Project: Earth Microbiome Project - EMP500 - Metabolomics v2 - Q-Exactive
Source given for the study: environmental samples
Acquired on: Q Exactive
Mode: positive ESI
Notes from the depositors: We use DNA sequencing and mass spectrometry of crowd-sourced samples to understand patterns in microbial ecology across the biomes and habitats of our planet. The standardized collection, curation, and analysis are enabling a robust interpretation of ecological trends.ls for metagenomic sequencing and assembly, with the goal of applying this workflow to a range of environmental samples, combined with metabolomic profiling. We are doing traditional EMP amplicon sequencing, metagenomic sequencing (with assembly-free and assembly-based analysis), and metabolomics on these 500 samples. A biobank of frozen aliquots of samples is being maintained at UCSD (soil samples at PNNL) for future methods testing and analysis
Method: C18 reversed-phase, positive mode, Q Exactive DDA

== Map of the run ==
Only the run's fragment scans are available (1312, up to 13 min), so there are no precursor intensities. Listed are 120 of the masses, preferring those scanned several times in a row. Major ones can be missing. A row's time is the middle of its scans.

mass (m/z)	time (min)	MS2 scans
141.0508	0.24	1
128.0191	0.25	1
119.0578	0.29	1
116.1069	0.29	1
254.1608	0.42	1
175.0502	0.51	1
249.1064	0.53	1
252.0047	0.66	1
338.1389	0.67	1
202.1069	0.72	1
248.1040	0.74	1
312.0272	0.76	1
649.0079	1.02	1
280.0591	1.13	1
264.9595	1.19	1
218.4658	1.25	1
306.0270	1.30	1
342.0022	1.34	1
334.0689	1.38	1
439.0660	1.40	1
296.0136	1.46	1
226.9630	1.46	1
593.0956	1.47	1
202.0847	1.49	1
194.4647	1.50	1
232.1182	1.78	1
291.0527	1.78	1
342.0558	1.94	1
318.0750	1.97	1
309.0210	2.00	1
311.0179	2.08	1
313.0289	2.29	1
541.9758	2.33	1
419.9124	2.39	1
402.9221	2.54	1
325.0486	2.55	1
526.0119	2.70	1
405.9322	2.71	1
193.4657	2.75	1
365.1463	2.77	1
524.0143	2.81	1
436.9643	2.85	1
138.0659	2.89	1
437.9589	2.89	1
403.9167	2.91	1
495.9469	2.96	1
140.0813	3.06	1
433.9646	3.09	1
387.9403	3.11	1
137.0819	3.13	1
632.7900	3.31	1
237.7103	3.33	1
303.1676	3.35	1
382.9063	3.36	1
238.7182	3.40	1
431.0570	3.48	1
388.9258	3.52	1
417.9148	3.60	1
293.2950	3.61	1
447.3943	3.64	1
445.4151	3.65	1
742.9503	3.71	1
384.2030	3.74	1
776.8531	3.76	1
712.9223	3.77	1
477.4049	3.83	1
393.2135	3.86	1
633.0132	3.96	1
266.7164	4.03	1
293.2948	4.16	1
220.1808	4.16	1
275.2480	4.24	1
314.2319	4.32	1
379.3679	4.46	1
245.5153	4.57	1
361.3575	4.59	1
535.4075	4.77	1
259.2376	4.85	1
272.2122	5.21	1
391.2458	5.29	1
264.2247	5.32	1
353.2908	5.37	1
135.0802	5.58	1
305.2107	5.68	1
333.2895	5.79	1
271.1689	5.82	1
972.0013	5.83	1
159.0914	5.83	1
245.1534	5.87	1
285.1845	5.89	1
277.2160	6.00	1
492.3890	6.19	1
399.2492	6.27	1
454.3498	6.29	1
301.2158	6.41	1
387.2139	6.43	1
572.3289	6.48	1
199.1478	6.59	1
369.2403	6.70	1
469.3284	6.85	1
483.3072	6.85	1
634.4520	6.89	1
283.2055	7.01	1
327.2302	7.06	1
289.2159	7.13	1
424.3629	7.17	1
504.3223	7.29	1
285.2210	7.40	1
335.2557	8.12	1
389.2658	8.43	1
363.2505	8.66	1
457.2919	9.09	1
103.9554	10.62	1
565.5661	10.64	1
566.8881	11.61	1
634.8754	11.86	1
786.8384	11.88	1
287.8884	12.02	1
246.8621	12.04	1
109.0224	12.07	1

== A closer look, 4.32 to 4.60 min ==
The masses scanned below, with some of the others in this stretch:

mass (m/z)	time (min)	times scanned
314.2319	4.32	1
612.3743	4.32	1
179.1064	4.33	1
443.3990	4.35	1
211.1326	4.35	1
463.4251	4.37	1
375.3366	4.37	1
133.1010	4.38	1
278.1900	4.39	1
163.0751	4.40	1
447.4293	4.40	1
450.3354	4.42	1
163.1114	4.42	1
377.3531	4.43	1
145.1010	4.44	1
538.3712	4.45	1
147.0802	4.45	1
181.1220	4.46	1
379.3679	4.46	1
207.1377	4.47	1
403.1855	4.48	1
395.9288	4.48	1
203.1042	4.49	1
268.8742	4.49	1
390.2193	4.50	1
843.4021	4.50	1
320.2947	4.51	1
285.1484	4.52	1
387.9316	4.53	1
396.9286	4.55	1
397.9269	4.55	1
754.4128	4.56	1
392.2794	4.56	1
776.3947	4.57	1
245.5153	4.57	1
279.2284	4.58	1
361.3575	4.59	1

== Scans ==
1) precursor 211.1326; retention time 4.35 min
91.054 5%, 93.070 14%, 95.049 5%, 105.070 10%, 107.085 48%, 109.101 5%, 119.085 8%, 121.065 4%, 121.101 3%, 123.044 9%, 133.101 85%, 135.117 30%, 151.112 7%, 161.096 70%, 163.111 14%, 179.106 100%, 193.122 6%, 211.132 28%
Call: Composition C12H19O3+; not identified further.
Fragment ions:
m/z 211.132 C12H19O3+ precursor
m/z 193.122 C12H17O2+ (H2O lost)
m/z 179.106 C11H15O2+ (CH4O lost)
m/z 163.111 C11H15O+ (CH4O2 lost)
m/z 161.096 C11H13O+
m/z 151.112 C10H15O+ (C2H4O2 lost)
m/z 135.117 C10H15+ (C2H4O3 lost)
m/z 133.101 C10H13+ (C2H6O3 lost)
m/z 123.044 C7H7O2+ (C5H12O lost)
m/z 119.085 C9H11+ (C3H8O3 lost)
m/z 109.101 C8H13+ (C4H6O3 lost)
m/z 107.085 C8H11+ (C4H8O3 lost)
m/z 105.070 C8H9+ (C4H10O3 lost)
m/z 95.049 C6H7O+ (C6H12O2 lost)
m/z 93.070 C7H9+ (C5H10O3 lost)
m/z 91.054 C7H7+ (C5H12O3 lost)

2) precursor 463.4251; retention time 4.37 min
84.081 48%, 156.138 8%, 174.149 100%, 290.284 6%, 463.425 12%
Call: Composition C29H55N2O2+; not identified further.
Fragment ions:
m/z 463.425 C29H55N2O2+ precursor
m/z 290.284 C20H36N+ (C9H19NO2 lost)
m/z 174.149 C9H20NO2+
m/z 156.138 C9H18NO+
m/z 84.081 C5H10N+

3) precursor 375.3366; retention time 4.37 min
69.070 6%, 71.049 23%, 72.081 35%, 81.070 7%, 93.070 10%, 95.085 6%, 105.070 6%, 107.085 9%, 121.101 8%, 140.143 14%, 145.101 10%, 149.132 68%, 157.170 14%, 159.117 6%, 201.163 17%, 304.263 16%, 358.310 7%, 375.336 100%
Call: Ion C24H43N2O+, likely [M+H]+ of C24H42N2O; structure open.
Fragment ions:
m/z 375.336 C24H43N2O+ precursor
m/z 358.310 C24H40NO+ (NH3 lost)
m/z 304.263 C20H34NO+ (C4H9N lost)
m/z 201.163 C15H21+ (C9H22N2O lost)
m/z 159.117 C12H15+
m/z 157.170 C9H21N2+
m/z 149.132 C11H17+
m/z 145.101 C11H13+
m/z 140.143 C9H18N+
m/z 121.101 C9H13+
m/z 107.085 C8H11+
m/z 105.070 C8H9+
m/z 95.085 C7H11+
m/z 93.070 C7H9+
m/z 81.070 C6H9+
m/z 72.081 C4H10N+
m/z 71.049 C4H7O+
m/z 69.070 C5H9+

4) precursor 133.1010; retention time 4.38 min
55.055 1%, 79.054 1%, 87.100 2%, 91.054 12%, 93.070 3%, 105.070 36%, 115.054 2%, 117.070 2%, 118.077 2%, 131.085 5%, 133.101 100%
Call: Composition C10H13+; not identified further.
Fragment ions:
m/z 133.101 C10H13+ precursor
m/z 117.070 C9H9+ (CH4 lost)
m/z 105.070 C8H9+ (C2H4 lost)
m/z 93.070 C7H9+ (C3H4 lost)
m/z 91.054 C7H7+ (C3H6 lost)
m/z 79.054 C6H7+ (C4H6 lost)

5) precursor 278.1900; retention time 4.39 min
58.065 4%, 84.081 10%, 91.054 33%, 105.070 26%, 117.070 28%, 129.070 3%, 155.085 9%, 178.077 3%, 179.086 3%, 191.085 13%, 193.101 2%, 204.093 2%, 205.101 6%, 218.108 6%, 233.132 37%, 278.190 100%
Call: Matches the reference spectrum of Amitriptyline. Formula C20H23N, ion [M+H]+, structure CN(C)CCC=C1c2ccccc2CCc2ccccc21.
Fragment ions:
m/z 278.190 C20H24N+ precursor
m/z 233.132 C18H17+ (C2H7N lost)
m/z 218.108 C17H14+•
m/z 205.101 C16H13+ (*C=C1c2ccccc2CCc2ccccc21)
m/z 193.101 C15H13+ (C5H11N lost)
m/z 191.085 C15H11+ (C5H13N lost)
m/z 179.086 C14H11+ (C6H13N lost)
m/z 155.085 C12H11+ (C8H13N lost)
m/z 129.070 C10H9+ (C10H15N lost)
m/z 117.070 C9H9+ (C11H15N lost)
m/z 105.070 C8H9+ (C12H15N lost)
m/z 91.054 C7H7+ benzyl/tropylium
m/z 84.081 C5H10N+ (C15H14 lost)
m/z 58.065 C3H8N+ dimethyliminium

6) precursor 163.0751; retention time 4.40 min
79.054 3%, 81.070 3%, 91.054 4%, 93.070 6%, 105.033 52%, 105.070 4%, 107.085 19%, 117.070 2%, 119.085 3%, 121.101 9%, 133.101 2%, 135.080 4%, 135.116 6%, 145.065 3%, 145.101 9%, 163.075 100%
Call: Composition C10H11O2+; not identified further.
Fragment ions:
m/z 163.075 C10H11O2+ precursor
m/z 145.065 C10H9O+ (H2O lost)
m/z 135.080 C9H11O+ (CO lost)
m/z 119.085 C9H11+ (CO2 lost)
m/z 117.070 C9H9+ (CH2O2 lost)
m/z 107.085 C8H11+ (C2O2 lost)
m/z 105.070 C8H9+ (C2H2O2 lost)
m/z 105.033 C7H5O+ (C3H6O lost)
m/z 93.070 C7H9+ (C3H2O2 lost)
m/z 91.054 C7H7+ (C3H4O2 lost)
m/z 81.070 C6H9+ (C4H2O2 lost)
m/z 79.054 C6H7+ (C4H4O2 lost)

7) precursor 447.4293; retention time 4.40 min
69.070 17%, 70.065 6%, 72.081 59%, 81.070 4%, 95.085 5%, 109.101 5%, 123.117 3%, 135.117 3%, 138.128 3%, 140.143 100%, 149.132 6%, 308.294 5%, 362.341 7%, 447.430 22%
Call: Ion C29H55N2O+, likely [M+H]+ of C29H54N2O; structure open.
Fragment ions:
m/z 447.430 C29H55N2O+ precursor
m/z 362.341 C24H44NO+ (C5H11N lost)
m/z 308.294 C20H38NO+ (C9H17N lost)
m/z 149.132 C11H17+
m/z 140.143 C9H18N+
m/z 109.101 C8H13+
m/z 95.085 C7H11+
m/z 81.070 C6H9+
m/z 72.081 C4H10N+
m/z 70.065 C4H8N+
m/z 69.070 C5H9+

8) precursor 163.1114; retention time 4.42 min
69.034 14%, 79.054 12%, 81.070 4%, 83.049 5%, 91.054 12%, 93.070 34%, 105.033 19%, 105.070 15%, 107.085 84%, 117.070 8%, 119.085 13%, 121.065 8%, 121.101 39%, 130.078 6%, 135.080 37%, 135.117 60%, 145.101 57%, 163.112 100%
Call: Composition C11H15O+; not identified further.
Fragment ions:
m/z 163.112 C11H15O+ precursor
m/z 145.101 C11H13+ (H2O lost)
m/z 135.117 C10H15+ (CO lost)
m/z 135.080 C9H11O+ (C2H4 lost)
m/z 121.101 C9H13+ (C2H2O lost)
m/z 121.065 C8H9O+ (C3H6 lost)
m/z 119.085 C9H11+ (C2H4O lost)
m/z 117.070 C9H9+ (C2H6O lost)
m/z 107.085 C8H11+ (C3H4O lost)
m/z 105.070 C8H9+ (C3H6O lost)
m/z 105.033 C7H5O+ (C4H10 lost)
m/z 93.070 C7H9+ (C4H6O lost)
m/z 91.054 C7H7+ (C4H8O lost)
m/z 83.049 C5H7O+ (C6H8 lost)
m/z 81.070 C6H9+ (C5H6O lost)
m/z 79.054 C6H7+ (C5H8O lost)
m/z 69.034 C4H5O+ (C7H10 lost)

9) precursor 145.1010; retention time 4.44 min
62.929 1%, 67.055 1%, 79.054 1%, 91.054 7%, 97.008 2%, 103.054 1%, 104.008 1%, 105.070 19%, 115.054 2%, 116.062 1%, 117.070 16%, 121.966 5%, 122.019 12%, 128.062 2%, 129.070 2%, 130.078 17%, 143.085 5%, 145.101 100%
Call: Composition C11H13+; not identified further. Possibly formed in the source.
Fragment ions:
m/z 145.101 C11H13+ precursor
m/z 130.078 C10H10+•
m/z 129.070 C10H9+ (CH4 lost)
m/z 117.070 C9H9+ (C2H4 lost)
m/z 115.054 C9H7+ (C2H6 lost)
m/z 105.070 C8H9+ (C3H4 lost)
m/z 103.054 C8H7+ (C3H6 lost)
m/z 91.054 C7H7+ (C4H6 lost)
m/z 79.054 C6H7+ (C5H6 lost)

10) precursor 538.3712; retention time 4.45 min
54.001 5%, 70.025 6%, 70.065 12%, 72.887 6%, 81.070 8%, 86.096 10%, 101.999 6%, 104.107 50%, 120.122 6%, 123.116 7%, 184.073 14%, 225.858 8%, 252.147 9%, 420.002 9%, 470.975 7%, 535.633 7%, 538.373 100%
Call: Fragments with one fitting formula: 123.116 C9H15+, 104.107 C5H14NO+, 86.096 C5H12N+, 70.065 C4H8N+.

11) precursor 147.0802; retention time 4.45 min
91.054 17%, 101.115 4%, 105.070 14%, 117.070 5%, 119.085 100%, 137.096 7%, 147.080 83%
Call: Composition C10H11O+; not identified further.
Fragment ions:
m/z 147.080 C10H11O+ precursor
m/z 119.085 C9H11+ (CO lost)
m/z 117.070 C9H9+ (CH2O lost)
m/z 105.070 C8H9+ (C2H2O lost)
m/z 91.054 C7H7+ (C3H4O lost)

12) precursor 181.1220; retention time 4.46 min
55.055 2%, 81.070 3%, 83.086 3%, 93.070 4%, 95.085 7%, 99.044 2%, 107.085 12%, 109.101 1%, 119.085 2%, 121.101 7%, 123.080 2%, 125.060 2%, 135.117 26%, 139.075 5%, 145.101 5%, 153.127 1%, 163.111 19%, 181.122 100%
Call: Level 2: Dihydroactinidiolide | C11H16O2 | [M+H]+ | C1(=O)C=C2C(C)(C)CCCC2(C)O1 A positional isomer or stereoisomer could give the same spectrum.
Fragment ions:
m/z 181.122 C11H17O2+ precursor
m/z 163.111 C11H15O+ (H2O lost)
m/z 153.127 C10H17O+ (CO lost)
m/z 145.101 C11H13+ (2 H2O lost)
m/z 139.075 C8H11O2+ (C3H6 lost)
m/z 135.117 C10H15+ (CH2O2 lost)
m/z 125.060 C7H9O2+ (C4H8 lost)
m/z 123.080 C8H11O+ (C3H6O lost)
m/z 121.101 C9H13+ (C2H4O2 lost)
m/z 119.085 C9H11+ (C2H6O2 lost)
m/z 109.101 C8H13+ (C3H4O2 lost)
m/z 107.085 C8H11+ (C3H6O2 lost)
m/z 95.085 C7H11+ (C4H6O2 lost)
m/z 93.070 C7H9+ (C4H8O2 lost)
m/z 83.086 C6H11+ (C5H6O2 lost)
m/z 81.070 C6H9+ (C5H8O2 lost)
m/z 55.055 C4H7+ (C7H10O2 lost)

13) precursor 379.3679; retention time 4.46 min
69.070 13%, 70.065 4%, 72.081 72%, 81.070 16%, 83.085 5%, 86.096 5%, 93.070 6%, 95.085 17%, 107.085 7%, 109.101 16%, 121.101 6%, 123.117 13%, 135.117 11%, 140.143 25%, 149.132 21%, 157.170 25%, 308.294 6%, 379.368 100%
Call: Ion C24H47N2O+, likely [M+H]+ of C24H46N2O; structure open.
Fragment ions:
m/z 379.368 C24H47N2O+ precursor
m/z 308.294 C20H38NO+ (C4H9N lost)
m/z 157.170 C9H21N2+
m/z 149.132 C11H17+
m/z 140.143 C9H18N+
m/z 135.117 C10H15+
m/z 123.117 C9H15+
m/z 121.101 C9H13+
m/z 109.101 C8H13+
m/z 107.085 C8H11+
m/z 95.085 C7H11+
m/z 93.070 C7H9+
m/z 86.096 C5H12N+
m/z 83.085 C6H11+
m/z 81.070 C6H9+
m/z 72.081 C4H10N+
m/z 70.065 C4H8N+
m/z 69.070 C5H9+

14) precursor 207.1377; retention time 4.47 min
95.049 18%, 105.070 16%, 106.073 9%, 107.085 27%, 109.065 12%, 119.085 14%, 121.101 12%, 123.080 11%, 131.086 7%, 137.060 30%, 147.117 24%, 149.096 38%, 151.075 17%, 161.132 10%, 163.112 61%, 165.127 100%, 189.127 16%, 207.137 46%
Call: Composition C13H19O2+; not identified further.
Fragment ions:
m/z 207.137 C13H19O2+ precursor
m/z 189.127 C13H17O+ (H2O lost)
m/z 165.127 C11H17O+ (C2H2O lost)
m/z 163.112 C11H15O+ (C2H4O lost)
m/z 161.132 C12H17+ (CH2O2 lost)
m/z 151.075 C9H11O2+ (C4H8 lost)
m/z 149.096 C10H13O+ (C3H6O lost)
m/z 147.117 C11H15+ (C2H4O2 lost)
m/z 137.060 C8H9O2+ (C5H10 lost)
m/z 131.086 C10H11+ (C3H8O2 lost)
m/z 123.080 C8H11O+ (C5H8O lost)
m/z 121.101 C9H13+ (C4H6O2 lost)
m/z 119.085 C9H11+ (C4H8O2 lost)
m/z 109.065 C7H9O+ (C6H10O lost)
m/z 107.085 C8H11+ (C5H8O2 lost)
m/z 105.070 C8H9+ (C5H10O2 lost)
m/z 95.049 C6H7O+ (C7H12O lost)
Ranked candidates for C13H18O2 [M+H]+:
4-Oxo-b-ionone, CC(=O)C=CC1=C(C)C(=O)CCC1(C)C, p=11%
3,5,5-trimethyl-4-[(E)-3-oxobut-1-enyl]cyclohex-2-en-1-one, CC(=O)C=CC1C(C)=CC(=O)CC1(C)C, p=6%
something else, p=83%

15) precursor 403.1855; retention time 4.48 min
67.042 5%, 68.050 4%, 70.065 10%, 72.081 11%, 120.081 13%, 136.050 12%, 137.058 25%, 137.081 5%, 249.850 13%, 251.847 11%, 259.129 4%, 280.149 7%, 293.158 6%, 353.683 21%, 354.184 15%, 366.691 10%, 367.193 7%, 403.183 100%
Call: Fragments with one fitting formula: 120.081 C8H10N+, 72.081 C4H10N+, 70.065 C4H8N+, 68.050 C4H6N+.

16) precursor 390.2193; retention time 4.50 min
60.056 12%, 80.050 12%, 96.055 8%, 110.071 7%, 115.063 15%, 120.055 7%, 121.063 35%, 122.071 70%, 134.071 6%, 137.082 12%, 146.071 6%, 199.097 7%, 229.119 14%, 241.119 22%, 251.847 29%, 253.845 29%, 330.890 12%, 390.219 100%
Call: Fragments with one fitting formula: 146.071 C8H8N3+, 137.082 C6H9N4+, 134.071 C7H8N3+, 122.071 C6H8N3+, 120.055 C6H6N3+, 110.071 C5H8N3+, 96.055 C4H6N3+, 80.050 C5H6N+.

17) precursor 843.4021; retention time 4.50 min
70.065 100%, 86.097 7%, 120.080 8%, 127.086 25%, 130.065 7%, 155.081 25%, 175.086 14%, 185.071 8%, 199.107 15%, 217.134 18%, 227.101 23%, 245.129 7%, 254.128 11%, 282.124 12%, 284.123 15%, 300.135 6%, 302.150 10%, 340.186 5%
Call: Fragments with one fitting formula: 155.081 C7H11N2O2+, 130.065 C9H8N+, 127.086 C6H11N2O+, 120.080 C8H10N+, 86.097 C5H12N+, 70.065 C4H8N+.

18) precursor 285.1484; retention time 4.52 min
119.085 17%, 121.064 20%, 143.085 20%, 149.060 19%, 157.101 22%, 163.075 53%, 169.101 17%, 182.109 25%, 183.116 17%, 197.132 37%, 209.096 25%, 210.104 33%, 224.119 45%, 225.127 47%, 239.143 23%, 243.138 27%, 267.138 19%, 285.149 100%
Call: Composition C18H21O3+; not identified further.
Fragment ions:
m/z 285.149 C18H21O3+ precursor
m/z 267.138 C18H19O2+ (H2O lost)
m/z 243.138 C16H19O2+ (C2H2O lost)
m/z 239.143 C17H19O+ (CH2O2 lost)
m/z 225.127 C16H17O+ (C2H4O2 lost)
m/z 224.119 C16H16O+•
m/z 210.104 C15H14O+•
m/z 209.096 C15H13O+ (C3H8O2 lost)
m/z 197.132 C15H17+ (C3H4O3 lost)
m/z 183.116 C14H15+ (C4H6O3 lost)
m/z 182.109 C14H14+•
m/z 169.101 C13H13+ (C5H8O3 lost)
m/z 163.075 C10H11O2+ (C8H10O lost)
m/z 157.101 C12H13+ (C6H8O3 lost)
m/z 149.060 C9H9O2+ (C9H12O lost)
m/z 143.085 C11H11+ (C7H10O3 lost)
m/z 121.064 C8H9O+ (C10H12O2 lost)
m/z 119.085 C9H11+ (C9H10O3 lost)

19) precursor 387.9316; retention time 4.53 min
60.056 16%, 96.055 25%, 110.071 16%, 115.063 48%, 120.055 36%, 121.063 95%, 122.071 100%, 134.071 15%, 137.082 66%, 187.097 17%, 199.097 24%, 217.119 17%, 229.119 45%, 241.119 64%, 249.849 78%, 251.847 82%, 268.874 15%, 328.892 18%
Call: Fragments with one fitting formula: 137.082 C6H9N4+, 134.071 C7H8N3+, 122.071 C6H8N3+, 120.055 C6H6N3+, 110.071 C5H8N3+, 96.055 C4H6N3+.

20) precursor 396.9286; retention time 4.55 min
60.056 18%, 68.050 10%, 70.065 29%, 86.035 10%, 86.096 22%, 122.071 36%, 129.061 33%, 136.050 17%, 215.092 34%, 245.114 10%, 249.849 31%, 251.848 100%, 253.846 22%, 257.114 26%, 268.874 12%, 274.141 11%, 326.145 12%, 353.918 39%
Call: Fragments with one fitting formula: 122.071 C6H8N3+, 86.096 C5H12N+, 70.065 C4H8N+, 68.050 C4H6N+.

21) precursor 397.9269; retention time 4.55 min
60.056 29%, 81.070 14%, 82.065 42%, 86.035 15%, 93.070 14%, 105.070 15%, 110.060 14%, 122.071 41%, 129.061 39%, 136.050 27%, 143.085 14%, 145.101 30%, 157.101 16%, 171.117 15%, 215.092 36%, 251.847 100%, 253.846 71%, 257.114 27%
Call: Fragments with one fitting formula: 171.117 C13H15+, 157.101 C12H13+, 145.101 C11H13+, 143.085 C11H11+, 122.071 C6H8N3+, 110.060 C6H8NO+, 105.070 C8H9+, 93.070 C7H9+, 82.065 C5H8N+, 81.070 C6H9+.

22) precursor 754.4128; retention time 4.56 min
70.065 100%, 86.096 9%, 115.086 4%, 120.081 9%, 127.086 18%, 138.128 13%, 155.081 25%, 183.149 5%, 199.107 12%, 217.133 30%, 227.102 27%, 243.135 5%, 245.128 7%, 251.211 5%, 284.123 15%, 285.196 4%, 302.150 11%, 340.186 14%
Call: Fragments with one fitting formula: 155.081 C7H11N2O2+, 138.128 C9H16N+, 127.086 C6H11N2O+, 120.081 C8H10N+, 86.096 C5H12N+, 70.065 C4H8N+.

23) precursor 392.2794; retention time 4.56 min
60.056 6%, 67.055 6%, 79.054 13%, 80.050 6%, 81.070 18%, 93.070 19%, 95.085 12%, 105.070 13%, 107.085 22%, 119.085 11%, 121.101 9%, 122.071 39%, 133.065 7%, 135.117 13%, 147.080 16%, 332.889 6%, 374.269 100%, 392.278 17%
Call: Best ion formula, uncertain: C23H38NO4+. Another ion of the same compound would help confirm this.
Fragment ions:
m/z 392.278 C23H38NO4+ precursor
m/z 374.269 C23H36NO3+ (H2O lost)
m/z 147.080 C10H11O+
m/z 135.117 C10H15+
m/z 133.065 C9H9O+
m/z 121.101 C9H13+
m/z 119.085 C9H11+
m/z 107.085 C8H11+
m/z 105.070 C8H9+
m/z 95.085 C7H11+
m/z 93.070 C7H9+
m/z 81.070 C6H9+
m/z 80.050 C5H6N+
m/z 79.054 C6H7+
m/z 67.055 C5H7+

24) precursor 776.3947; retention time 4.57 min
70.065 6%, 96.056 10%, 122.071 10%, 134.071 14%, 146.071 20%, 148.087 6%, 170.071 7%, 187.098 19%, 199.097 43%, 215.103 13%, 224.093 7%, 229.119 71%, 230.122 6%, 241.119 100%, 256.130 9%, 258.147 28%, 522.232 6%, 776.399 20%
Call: Fragments with one fitting formula: 170.071 C10H8N3+, 148.087 C8H10N3+, 146.071 C8H8N3+, 134.071 C7H8N3+, 122.071 C6H8N3+, 96.056 C4H6N3+, 70.065 C4H8N+.

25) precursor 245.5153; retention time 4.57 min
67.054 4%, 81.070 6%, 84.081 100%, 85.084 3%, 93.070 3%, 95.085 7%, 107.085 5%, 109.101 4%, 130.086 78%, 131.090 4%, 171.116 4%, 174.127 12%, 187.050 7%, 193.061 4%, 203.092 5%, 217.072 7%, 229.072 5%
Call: No annotation.

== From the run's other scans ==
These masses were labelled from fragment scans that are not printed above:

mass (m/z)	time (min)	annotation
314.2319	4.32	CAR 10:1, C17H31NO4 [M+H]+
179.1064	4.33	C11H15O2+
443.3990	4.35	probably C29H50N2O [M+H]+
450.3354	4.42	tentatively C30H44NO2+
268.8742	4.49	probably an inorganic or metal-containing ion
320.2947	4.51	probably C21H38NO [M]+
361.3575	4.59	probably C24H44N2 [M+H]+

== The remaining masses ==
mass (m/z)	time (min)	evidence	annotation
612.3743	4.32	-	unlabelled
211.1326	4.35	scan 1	C12H19O3+
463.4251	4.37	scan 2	C29H55N2O2+
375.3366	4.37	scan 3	probably C24H42N2O [M+H]+
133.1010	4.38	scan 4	C10H13+
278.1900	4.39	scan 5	putatively Amitriptyline, C20H23N [M+H]+
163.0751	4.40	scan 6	C10H11O2+
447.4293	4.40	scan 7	probably C29H54N2O [M+H]+
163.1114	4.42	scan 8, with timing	probably [M+H-H2O]+ of the molecule that gives 181.1220 (putatively Dihydroactinidiolide)
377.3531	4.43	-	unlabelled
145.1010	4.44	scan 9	C11H13+
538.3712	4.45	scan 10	unlabelled
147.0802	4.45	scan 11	C10H11O+
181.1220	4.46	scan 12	putatively Dihydroactinidiolide, C11H16O2 [M+H]+
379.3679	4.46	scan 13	probably C24H46N2O [M+H]+
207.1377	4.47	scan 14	C13H19O2+
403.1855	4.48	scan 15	unlabelled
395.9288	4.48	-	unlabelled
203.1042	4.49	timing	probably [M+Na]+ of the molecule that gives 181.1220 (putatively Dihydroactinidiolide)
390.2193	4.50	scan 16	unlabelled
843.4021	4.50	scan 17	unlabelled
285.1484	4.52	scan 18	C18H21O3+
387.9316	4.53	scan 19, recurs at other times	unlabelled (perhaps background, or a peak's tail)
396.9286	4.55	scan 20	unlabelled
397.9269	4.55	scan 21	unlabelled
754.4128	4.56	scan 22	unlabelled
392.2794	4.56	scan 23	tentatively C23H38NO4+
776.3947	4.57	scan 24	unlabelled
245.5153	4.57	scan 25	unlabelled
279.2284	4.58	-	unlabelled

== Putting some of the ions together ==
- At 4.46 min, 3 masses probably come from one molecule, putatively Dihydroactinidiolide (C11H16O2): 181.1220 [M+H]+, 203.1042 [M+Na]+ and 163.1114 [M+H-H2O]+.